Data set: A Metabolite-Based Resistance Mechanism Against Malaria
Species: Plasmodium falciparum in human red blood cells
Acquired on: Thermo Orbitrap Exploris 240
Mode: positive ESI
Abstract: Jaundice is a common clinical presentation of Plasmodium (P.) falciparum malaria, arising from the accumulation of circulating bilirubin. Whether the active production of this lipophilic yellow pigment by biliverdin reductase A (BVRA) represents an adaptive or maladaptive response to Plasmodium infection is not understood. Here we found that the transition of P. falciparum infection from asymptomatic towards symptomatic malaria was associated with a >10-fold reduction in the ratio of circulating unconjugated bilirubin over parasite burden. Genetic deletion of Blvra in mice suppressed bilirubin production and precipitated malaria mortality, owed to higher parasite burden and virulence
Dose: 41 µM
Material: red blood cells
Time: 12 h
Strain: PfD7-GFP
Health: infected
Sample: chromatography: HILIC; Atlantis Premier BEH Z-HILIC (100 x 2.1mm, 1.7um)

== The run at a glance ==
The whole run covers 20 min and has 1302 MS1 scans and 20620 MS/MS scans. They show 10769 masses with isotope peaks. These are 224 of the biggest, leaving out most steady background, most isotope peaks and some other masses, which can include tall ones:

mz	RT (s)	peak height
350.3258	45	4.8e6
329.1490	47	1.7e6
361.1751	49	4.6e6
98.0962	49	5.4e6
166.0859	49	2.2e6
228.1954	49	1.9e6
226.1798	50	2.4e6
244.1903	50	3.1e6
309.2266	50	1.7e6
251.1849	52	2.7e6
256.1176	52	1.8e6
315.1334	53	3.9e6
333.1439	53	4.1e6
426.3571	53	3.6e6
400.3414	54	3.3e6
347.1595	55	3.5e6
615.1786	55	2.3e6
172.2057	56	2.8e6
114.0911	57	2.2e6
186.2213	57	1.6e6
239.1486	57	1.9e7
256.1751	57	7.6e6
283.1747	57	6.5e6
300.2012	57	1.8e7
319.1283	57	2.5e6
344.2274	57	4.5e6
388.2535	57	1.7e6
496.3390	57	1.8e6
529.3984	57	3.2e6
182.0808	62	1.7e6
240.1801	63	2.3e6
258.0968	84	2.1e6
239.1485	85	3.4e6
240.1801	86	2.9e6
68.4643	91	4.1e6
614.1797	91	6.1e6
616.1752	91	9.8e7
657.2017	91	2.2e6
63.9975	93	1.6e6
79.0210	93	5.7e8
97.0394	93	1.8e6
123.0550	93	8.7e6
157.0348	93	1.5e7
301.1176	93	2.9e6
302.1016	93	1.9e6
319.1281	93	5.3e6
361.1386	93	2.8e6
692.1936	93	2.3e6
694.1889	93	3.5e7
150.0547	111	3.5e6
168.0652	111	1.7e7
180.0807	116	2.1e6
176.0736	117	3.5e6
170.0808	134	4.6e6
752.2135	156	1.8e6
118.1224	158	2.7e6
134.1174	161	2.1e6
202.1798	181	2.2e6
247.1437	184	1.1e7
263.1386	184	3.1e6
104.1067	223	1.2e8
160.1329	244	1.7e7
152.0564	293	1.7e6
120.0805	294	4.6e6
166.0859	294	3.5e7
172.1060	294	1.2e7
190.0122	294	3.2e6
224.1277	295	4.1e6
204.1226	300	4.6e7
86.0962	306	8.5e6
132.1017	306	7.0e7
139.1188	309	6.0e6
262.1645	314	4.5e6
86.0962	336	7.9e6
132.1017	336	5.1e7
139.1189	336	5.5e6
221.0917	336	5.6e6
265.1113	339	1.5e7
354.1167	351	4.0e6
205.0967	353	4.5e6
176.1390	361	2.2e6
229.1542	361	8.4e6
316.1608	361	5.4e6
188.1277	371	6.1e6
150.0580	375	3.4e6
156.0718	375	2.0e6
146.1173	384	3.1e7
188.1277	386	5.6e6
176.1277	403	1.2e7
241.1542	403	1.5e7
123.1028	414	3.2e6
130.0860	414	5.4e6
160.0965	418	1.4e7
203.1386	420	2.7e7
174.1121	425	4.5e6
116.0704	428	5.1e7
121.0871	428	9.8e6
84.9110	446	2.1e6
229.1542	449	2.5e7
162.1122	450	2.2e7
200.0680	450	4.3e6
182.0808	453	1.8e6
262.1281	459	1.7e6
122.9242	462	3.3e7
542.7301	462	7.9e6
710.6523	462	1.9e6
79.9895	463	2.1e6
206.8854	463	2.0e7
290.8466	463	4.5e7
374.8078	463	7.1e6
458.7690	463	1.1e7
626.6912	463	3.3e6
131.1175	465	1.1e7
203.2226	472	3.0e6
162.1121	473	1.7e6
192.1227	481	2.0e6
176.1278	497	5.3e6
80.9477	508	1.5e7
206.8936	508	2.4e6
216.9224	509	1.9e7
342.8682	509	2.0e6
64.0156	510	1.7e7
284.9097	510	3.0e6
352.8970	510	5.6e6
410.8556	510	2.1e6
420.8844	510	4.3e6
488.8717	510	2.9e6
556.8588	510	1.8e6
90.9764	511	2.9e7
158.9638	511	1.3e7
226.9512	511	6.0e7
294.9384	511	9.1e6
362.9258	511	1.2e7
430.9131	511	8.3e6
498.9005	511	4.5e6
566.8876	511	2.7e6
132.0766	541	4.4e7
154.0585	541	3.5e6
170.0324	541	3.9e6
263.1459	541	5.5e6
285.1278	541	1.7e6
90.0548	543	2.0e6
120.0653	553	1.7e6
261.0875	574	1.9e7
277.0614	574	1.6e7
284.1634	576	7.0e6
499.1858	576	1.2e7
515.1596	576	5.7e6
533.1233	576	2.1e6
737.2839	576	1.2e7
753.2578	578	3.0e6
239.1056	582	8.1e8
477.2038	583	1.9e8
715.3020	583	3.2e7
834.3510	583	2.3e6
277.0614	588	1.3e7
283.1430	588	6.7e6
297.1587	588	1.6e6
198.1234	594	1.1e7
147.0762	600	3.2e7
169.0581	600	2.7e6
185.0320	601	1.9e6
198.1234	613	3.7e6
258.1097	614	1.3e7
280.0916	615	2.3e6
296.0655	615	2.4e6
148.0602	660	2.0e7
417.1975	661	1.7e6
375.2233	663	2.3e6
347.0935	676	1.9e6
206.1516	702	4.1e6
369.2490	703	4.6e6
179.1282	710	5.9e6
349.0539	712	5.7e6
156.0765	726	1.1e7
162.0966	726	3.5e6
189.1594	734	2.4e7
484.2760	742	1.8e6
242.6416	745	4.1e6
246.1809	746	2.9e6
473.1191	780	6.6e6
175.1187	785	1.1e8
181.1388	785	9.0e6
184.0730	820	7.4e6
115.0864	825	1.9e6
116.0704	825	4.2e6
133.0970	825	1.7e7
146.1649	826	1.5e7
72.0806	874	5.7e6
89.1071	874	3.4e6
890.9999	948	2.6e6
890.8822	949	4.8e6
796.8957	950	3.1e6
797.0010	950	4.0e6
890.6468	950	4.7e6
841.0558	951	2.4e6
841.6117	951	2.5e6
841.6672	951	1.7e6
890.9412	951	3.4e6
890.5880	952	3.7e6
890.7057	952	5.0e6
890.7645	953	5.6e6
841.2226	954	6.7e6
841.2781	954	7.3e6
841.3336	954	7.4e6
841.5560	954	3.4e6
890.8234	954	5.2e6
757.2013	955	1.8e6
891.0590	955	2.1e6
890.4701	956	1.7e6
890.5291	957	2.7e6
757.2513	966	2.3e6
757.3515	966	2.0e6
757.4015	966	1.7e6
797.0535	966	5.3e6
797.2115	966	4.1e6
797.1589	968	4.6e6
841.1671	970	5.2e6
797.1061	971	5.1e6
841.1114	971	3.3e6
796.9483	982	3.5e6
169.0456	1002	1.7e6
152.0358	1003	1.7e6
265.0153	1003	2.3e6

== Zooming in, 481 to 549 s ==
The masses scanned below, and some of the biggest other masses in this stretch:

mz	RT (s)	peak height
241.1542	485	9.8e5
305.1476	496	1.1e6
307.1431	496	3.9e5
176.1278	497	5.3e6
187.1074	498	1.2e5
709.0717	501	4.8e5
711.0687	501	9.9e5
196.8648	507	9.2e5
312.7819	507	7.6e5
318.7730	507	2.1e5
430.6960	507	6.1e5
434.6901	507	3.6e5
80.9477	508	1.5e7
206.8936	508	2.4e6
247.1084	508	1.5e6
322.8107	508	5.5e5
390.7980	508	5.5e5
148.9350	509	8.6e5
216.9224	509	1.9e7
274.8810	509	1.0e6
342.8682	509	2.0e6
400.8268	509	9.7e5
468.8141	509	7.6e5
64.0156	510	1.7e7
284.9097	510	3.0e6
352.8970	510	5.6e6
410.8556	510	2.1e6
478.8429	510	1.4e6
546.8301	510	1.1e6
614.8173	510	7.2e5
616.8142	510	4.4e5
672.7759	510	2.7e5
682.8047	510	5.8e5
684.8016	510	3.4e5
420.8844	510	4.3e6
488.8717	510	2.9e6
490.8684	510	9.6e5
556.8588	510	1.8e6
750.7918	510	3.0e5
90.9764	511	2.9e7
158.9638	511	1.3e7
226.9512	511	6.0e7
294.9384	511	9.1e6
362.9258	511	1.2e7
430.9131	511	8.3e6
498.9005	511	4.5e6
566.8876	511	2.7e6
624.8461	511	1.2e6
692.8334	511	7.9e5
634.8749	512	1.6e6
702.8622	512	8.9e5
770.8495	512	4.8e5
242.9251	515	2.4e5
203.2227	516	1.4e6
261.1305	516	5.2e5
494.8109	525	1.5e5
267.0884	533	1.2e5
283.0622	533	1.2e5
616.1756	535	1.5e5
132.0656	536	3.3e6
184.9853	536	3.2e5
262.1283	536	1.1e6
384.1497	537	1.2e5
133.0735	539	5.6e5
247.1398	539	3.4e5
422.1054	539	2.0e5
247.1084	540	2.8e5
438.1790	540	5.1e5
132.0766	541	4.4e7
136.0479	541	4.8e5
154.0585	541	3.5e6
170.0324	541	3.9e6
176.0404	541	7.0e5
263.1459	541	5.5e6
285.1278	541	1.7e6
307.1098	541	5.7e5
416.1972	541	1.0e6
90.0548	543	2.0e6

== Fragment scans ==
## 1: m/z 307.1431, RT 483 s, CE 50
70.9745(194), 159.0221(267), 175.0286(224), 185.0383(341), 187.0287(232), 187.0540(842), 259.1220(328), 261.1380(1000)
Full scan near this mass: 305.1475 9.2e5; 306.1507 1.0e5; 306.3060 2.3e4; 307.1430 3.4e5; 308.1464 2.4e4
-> Losses from the precursor: CH2O2 to 261.1380. Candidate ion formulas, none certain: C19H19N2O2+, score 0.36. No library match.

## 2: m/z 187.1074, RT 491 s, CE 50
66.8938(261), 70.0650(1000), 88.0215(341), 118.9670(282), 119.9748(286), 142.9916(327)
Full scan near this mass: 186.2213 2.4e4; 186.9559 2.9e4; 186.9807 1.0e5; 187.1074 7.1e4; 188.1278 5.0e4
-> Ion C8H15N2O3+, likely [M+H]+ of C8H14N2O3; structure open. Much of the strong signal is not assigned to this ion. The spectrum may be mixed.

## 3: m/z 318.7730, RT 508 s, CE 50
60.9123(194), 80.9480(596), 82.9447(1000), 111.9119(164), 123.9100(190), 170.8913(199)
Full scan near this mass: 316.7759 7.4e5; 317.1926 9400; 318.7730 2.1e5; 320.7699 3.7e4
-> Likely inorganic or metal-containing ion. Estimated probability 0.65.

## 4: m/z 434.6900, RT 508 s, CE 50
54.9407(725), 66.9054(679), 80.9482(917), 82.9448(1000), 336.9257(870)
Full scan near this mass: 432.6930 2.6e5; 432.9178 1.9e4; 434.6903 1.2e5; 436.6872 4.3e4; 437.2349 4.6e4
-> Likely inorganic or metal-containing ion. Estimated probability 0.65.

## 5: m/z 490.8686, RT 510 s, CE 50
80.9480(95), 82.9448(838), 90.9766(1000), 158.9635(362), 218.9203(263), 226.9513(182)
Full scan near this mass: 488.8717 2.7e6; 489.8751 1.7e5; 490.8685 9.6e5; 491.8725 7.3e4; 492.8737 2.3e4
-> Likely inorganic or metal-containing ion. Estimated probability 0.80.

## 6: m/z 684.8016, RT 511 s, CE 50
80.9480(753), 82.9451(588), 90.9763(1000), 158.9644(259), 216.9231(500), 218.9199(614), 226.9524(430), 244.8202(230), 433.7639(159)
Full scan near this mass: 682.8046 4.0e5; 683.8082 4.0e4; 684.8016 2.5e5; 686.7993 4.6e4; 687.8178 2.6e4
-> Likely inorganic or metal-containing ion. Estimated probability 0.80.

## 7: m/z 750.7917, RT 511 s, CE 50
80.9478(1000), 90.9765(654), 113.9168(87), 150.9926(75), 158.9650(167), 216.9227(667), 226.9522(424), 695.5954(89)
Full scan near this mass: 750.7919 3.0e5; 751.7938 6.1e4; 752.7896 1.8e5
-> Probably not a sample metabolite as such: salt cluster ion, C9H9O18Cl2Na12+. Estimated probability 0.92.

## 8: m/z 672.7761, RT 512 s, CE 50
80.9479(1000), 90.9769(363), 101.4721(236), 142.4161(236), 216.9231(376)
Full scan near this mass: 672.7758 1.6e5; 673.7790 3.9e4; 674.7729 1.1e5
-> Likely inorganic or metal-containing ion. Estimated probability 0.80.

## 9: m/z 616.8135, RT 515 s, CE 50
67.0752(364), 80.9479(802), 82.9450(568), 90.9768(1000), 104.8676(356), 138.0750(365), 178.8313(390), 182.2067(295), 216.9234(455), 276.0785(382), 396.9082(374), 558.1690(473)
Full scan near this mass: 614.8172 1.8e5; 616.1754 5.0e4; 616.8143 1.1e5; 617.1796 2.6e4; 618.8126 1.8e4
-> Likely inorganic or metal-containing ion. Estimated probability 0.65.

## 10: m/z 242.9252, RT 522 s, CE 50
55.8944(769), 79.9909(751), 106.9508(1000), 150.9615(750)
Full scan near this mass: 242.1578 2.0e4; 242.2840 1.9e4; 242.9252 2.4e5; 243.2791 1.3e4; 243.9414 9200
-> Likely inorganic or metal-containing ion. Estimated probability 0.65.

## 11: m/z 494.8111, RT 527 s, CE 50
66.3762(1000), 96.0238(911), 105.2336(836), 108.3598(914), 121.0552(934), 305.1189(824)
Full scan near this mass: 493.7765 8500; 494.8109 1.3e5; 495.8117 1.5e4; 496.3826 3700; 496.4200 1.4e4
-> Likely inorganic or metal-containing ion. This scan alone may not settle the call. Estimated probability 0.78.

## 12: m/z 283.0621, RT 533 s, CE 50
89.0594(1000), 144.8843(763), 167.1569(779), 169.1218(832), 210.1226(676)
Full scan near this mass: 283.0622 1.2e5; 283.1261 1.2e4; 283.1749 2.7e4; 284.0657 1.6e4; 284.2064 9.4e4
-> Composition C9H16KN4O2S+; not identified further. This ion alone may not settle the call. Much of the strong signal is not assigned to this ion.

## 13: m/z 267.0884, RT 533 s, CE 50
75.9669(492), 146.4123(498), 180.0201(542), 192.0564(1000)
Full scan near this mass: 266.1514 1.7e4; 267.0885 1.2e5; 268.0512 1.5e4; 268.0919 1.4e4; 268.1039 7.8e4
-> Composition C9H16N4NaO2S+; not identified further. This ion alone may not settle the call. Estimated probability 0.93.
Assigned peaks:
  180.0201: C5H7N3NaOS+ (C4H9NO lost)
  192.0564: C7H11N3NaS+ (C2H5NO2 lost)

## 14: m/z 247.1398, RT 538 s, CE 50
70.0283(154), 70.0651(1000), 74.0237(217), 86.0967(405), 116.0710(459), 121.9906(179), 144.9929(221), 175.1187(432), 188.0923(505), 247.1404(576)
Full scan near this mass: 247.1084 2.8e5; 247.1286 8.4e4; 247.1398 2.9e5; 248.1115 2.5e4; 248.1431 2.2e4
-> Ion formula probably C9H19N4O4+. This scan alone may not settle the call. Estimated probability 0.87. The spectrum may be mixed.
Assigned peaks:
  70.0283: C3H4NO+
  70.0651: C4H8N+
  74.0237: C2H4NO2+
  86.0967: C5H12N+
  116.0710: C5H10NO2+
  175.1187: C6H15N4O2+ (C3H4O2 lost)
  188.0923: C8H14NO4+ (CH5N3 lost)
  247.1404: C9H19N4O4+ precursor

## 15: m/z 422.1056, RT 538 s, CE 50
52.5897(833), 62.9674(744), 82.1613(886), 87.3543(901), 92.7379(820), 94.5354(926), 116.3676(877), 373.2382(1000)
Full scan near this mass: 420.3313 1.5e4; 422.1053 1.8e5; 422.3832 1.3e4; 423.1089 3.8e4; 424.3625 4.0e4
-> Ion formula probably C14H25KNO11+. This ion alone may not settle the call. Much of the strong signal is not assigned to this ion.

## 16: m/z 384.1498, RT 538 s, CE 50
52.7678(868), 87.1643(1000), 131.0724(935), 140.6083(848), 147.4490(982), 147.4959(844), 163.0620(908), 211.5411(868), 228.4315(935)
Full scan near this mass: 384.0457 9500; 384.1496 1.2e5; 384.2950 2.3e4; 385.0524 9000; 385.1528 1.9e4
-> Ion formula probably C14H26NO11+. This scan alone may not settle the call. Much of the strong signal is not assigned to this ion.

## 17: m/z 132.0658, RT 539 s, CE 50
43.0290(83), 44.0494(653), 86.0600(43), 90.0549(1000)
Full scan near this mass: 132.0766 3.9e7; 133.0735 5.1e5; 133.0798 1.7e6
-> [M+H]+ of C5H9NO3; best candidate, uncertain: N-acetylalanine, CC(=O)NC(C)C(=O)O. Estimated probability 0.67. Class: Carboxylic acids and derivatives. The spectrum may be mixed.
Assigned peaks:
  44.0494: C2H6N+ (C3H4O3 lost)
  86.0600: C4H8NO+ (CH2O2 lost)
  90.0549: C3H8NO2+ (C2H2O lost)
Chance of each structure for C5H9NO3 [M+H]+:
  N-acetylalanine, CC(=O)NC(C)C(=O)O 67%
  something else 33%

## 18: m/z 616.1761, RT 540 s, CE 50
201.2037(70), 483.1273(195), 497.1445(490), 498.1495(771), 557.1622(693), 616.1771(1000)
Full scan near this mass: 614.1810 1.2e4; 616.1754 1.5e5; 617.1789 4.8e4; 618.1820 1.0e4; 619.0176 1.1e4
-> Candidate ion formulas, none certain: C28H30N3O13+, score 0.38. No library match.

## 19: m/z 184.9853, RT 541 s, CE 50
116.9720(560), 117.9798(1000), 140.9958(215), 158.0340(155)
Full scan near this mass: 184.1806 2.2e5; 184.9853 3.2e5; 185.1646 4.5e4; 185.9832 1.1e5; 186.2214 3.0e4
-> Likely inorganic or metal-containing ion. Estimated probability 0.65.

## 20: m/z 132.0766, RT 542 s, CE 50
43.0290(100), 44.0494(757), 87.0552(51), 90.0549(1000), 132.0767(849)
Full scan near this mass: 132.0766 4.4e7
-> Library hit: Creatine; C4H9N3O2; [M+H]+; CN(CC(=O)O)C(=N)N. (Carboxylic acids and derivatives).
Assigned peaks:
  44.0494: C2H6N+ (C2H4N2O2 lost)
  87.0552: C3H7N2O+ (CH3NO lost)
  90.0549: C3H8NO2+ (CH2N2 lost)
  132.0767: C4H10N3O2+ precursor

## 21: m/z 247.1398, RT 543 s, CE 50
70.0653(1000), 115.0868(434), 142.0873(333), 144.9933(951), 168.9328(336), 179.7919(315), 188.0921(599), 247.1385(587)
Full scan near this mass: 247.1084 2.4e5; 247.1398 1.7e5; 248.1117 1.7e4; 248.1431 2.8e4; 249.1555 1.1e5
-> Ion formula probably C9H19N4O4+. This scan alone may not settle the call. Estimated probability 0.87. The spectrum may be mixed.
Assigned peaks:
  70.0653: C4H8N+
  115.0868: C5H11N2O+
  188.0921: C8H14NO4+ (CH5N3 lost)
  247.1385: C9H19N4O4+ precursor

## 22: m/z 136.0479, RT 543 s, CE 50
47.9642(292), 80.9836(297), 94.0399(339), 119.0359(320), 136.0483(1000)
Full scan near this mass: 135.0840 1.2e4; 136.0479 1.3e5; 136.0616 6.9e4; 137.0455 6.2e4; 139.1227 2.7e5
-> Composition C4H7N3NaO+; not identified further. This ion alone may not settle the call.

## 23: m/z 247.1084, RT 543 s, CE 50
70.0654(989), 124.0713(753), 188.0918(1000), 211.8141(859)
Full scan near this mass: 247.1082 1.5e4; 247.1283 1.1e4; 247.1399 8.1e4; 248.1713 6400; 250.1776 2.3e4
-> Composition C8H20N2NaO3S+; not identified further. This scan alone may not settle the call. Much of the strong signal is not assigned to this ion. The spectrum may be mixed.

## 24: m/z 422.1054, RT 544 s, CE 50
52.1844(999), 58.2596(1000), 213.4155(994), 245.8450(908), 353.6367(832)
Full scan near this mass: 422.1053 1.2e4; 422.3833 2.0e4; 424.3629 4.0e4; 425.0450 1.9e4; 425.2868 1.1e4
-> Ion formula probably C14H25KNO11+. This ion alone may not settle the call. Much of the strong signal is not assigned to this ion. The spectrum may be mixed.

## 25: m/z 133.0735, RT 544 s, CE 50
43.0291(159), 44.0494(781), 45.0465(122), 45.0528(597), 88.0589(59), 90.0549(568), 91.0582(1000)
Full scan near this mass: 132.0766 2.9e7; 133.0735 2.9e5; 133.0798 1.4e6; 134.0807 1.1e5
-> Low-mass fragments fit 90.0549 C3H8NO2+, 44.0494 C2H6N+. No formula scored well. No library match. The spectrum may be mixed.

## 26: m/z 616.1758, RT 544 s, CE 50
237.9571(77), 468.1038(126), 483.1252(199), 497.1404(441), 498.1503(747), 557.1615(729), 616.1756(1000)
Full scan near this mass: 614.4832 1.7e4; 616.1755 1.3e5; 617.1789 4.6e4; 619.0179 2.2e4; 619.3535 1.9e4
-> Candidate ion formulas, none certain: C24H36NNaO14P+, score 0.25. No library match.

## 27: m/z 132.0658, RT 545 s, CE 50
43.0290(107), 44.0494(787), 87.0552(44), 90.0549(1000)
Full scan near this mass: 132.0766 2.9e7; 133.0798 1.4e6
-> Losses from the precursor: C2H2O to 90.0549. Low-mass fragments fit 90.0549 C3H8NO2+, 44.0494 C2H6N+. No formula scored well. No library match. The spectrum may be mixed.

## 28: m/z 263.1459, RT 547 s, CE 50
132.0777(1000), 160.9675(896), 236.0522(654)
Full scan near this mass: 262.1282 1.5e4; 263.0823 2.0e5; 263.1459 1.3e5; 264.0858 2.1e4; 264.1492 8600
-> Elutes with scan 20, and the two masses fit one molecule, C4H9N3O2, as [M+H]+ there and [2M+H]+ here. That would make the ion C8H19N6O4+.

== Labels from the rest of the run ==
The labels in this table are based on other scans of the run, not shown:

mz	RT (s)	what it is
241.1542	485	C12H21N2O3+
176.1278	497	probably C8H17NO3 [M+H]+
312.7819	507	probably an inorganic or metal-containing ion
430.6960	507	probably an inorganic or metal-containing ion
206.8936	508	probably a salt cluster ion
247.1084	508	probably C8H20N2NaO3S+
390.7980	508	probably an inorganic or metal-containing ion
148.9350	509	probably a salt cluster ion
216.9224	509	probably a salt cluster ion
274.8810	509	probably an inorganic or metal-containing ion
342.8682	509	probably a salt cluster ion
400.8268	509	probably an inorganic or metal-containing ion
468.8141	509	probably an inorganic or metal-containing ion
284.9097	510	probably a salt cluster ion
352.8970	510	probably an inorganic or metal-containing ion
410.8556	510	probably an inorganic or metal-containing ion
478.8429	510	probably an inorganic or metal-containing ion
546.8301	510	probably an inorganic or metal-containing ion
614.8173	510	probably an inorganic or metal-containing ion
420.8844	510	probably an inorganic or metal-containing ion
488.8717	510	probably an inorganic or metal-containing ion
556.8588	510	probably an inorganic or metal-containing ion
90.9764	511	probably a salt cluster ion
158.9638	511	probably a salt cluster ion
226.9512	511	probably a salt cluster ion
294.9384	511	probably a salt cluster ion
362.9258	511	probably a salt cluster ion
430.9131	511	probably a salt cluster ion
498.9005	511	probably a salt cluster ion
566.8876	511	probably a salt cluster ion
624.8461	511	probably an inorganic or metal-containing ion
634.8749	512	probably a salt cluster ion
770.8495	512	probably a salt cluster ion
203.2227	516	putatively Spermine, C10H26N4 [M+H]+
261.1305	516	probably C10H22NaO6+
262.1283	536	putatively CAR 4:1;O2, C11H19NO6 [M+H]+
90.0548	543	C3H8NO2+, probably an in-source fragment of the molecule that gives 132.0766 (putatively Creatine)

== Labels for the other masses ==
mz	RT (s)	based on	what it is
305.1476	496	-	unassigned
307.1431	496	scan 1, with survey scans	probably an isotope peak of 305.1476
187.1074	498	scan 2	probably C8H14N2O3 [M+H]+ (the spectrum may be mixed)
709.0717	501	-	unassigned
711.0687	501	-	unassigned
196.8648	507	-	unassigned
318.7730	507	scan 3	probably an inorganic or metal-containing ion
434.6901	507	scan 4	probably an inorganic or metal-containing ion
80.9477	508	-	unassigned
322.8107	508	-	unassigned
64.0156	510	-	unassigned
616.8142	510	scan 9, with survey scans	probably an isotope peak of 614.8173
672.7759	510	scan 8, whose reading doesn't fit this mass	unassigned
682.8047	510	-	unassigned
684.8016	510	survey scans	probably an isotope peak of 682.8047
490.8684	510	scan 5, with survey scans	probably an isotope peak of 488.8717
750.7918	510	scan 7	probably a salt cluster ion
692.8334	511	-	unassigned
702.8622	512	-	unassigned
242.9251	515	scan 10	probably an inorganic or metal-containing ion
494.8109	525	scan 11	probably an inorganic or metal-containing ion
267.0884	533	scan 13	probably C9H16N4NaO2S+
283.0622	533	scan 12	probably C9H16KN4O2S+ (the spectrum may be mixed)
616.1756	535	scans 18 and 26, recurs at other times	unassigned (perhaps background, or a peak's tail)
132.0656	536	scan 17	tentatively N-acetylalanine, C5H9NO3 [M+H]+ (the spectrum may be mixed)
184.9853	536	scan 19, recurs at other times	probably an inorganic or metal-containing ion (perhaps background, or a peak's tail)
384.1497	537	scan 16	tentatively C14H26NO11+ (the spectrum may be mixed)
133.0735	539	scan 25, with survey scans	probably an isotope peak of 132.0766
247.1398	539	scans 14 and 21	tentatively C9H19N4O4+ (the spectrum may be mixed)
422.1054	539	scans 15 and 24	tentatively C14H25KNO11+ (the spectrum may be mixed)
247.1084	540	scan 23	probably C8H20N2NaO3S+ (the spectrum may be mixed)
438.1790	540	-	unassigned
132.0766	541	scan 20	putatively Creatine, C4H9N3O2 [M+H]+
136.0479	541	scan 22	probably C4H7N3NaO+
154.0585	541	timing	probably [M+Na]+ of the molecule that gives 132.0766 (putatively Creatine)
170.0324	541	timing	probably [M+K]+ of the molecule that gives 132.0766 (putatively Creatine)
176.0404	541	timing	probably [M+2Na-H]+ of the molecule that gives 132.0766 (putatively Creatine)
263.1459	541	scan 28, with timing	probably [2M+H]+ of the molecule that gives 132.0766 (putatively Creatine)
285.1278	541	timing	probably [2M+Na]+ of the molecule that gives 132.0766 (putatively Creatine)
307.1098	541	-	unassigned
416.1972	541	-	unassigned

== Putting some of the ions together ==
- At 541 s, 7 masses probably come from one molecule, putatively Creatine (C4H9N3O2): 132.0766 [M+H]+, 154.0585 [M+Na]+, 170.0324 [M+K]+, 176.0404 [M+2Na-H]+, 263.1459 [2M+H]+, 285.1278 [2M+Na]+ and 90.0548 fragment.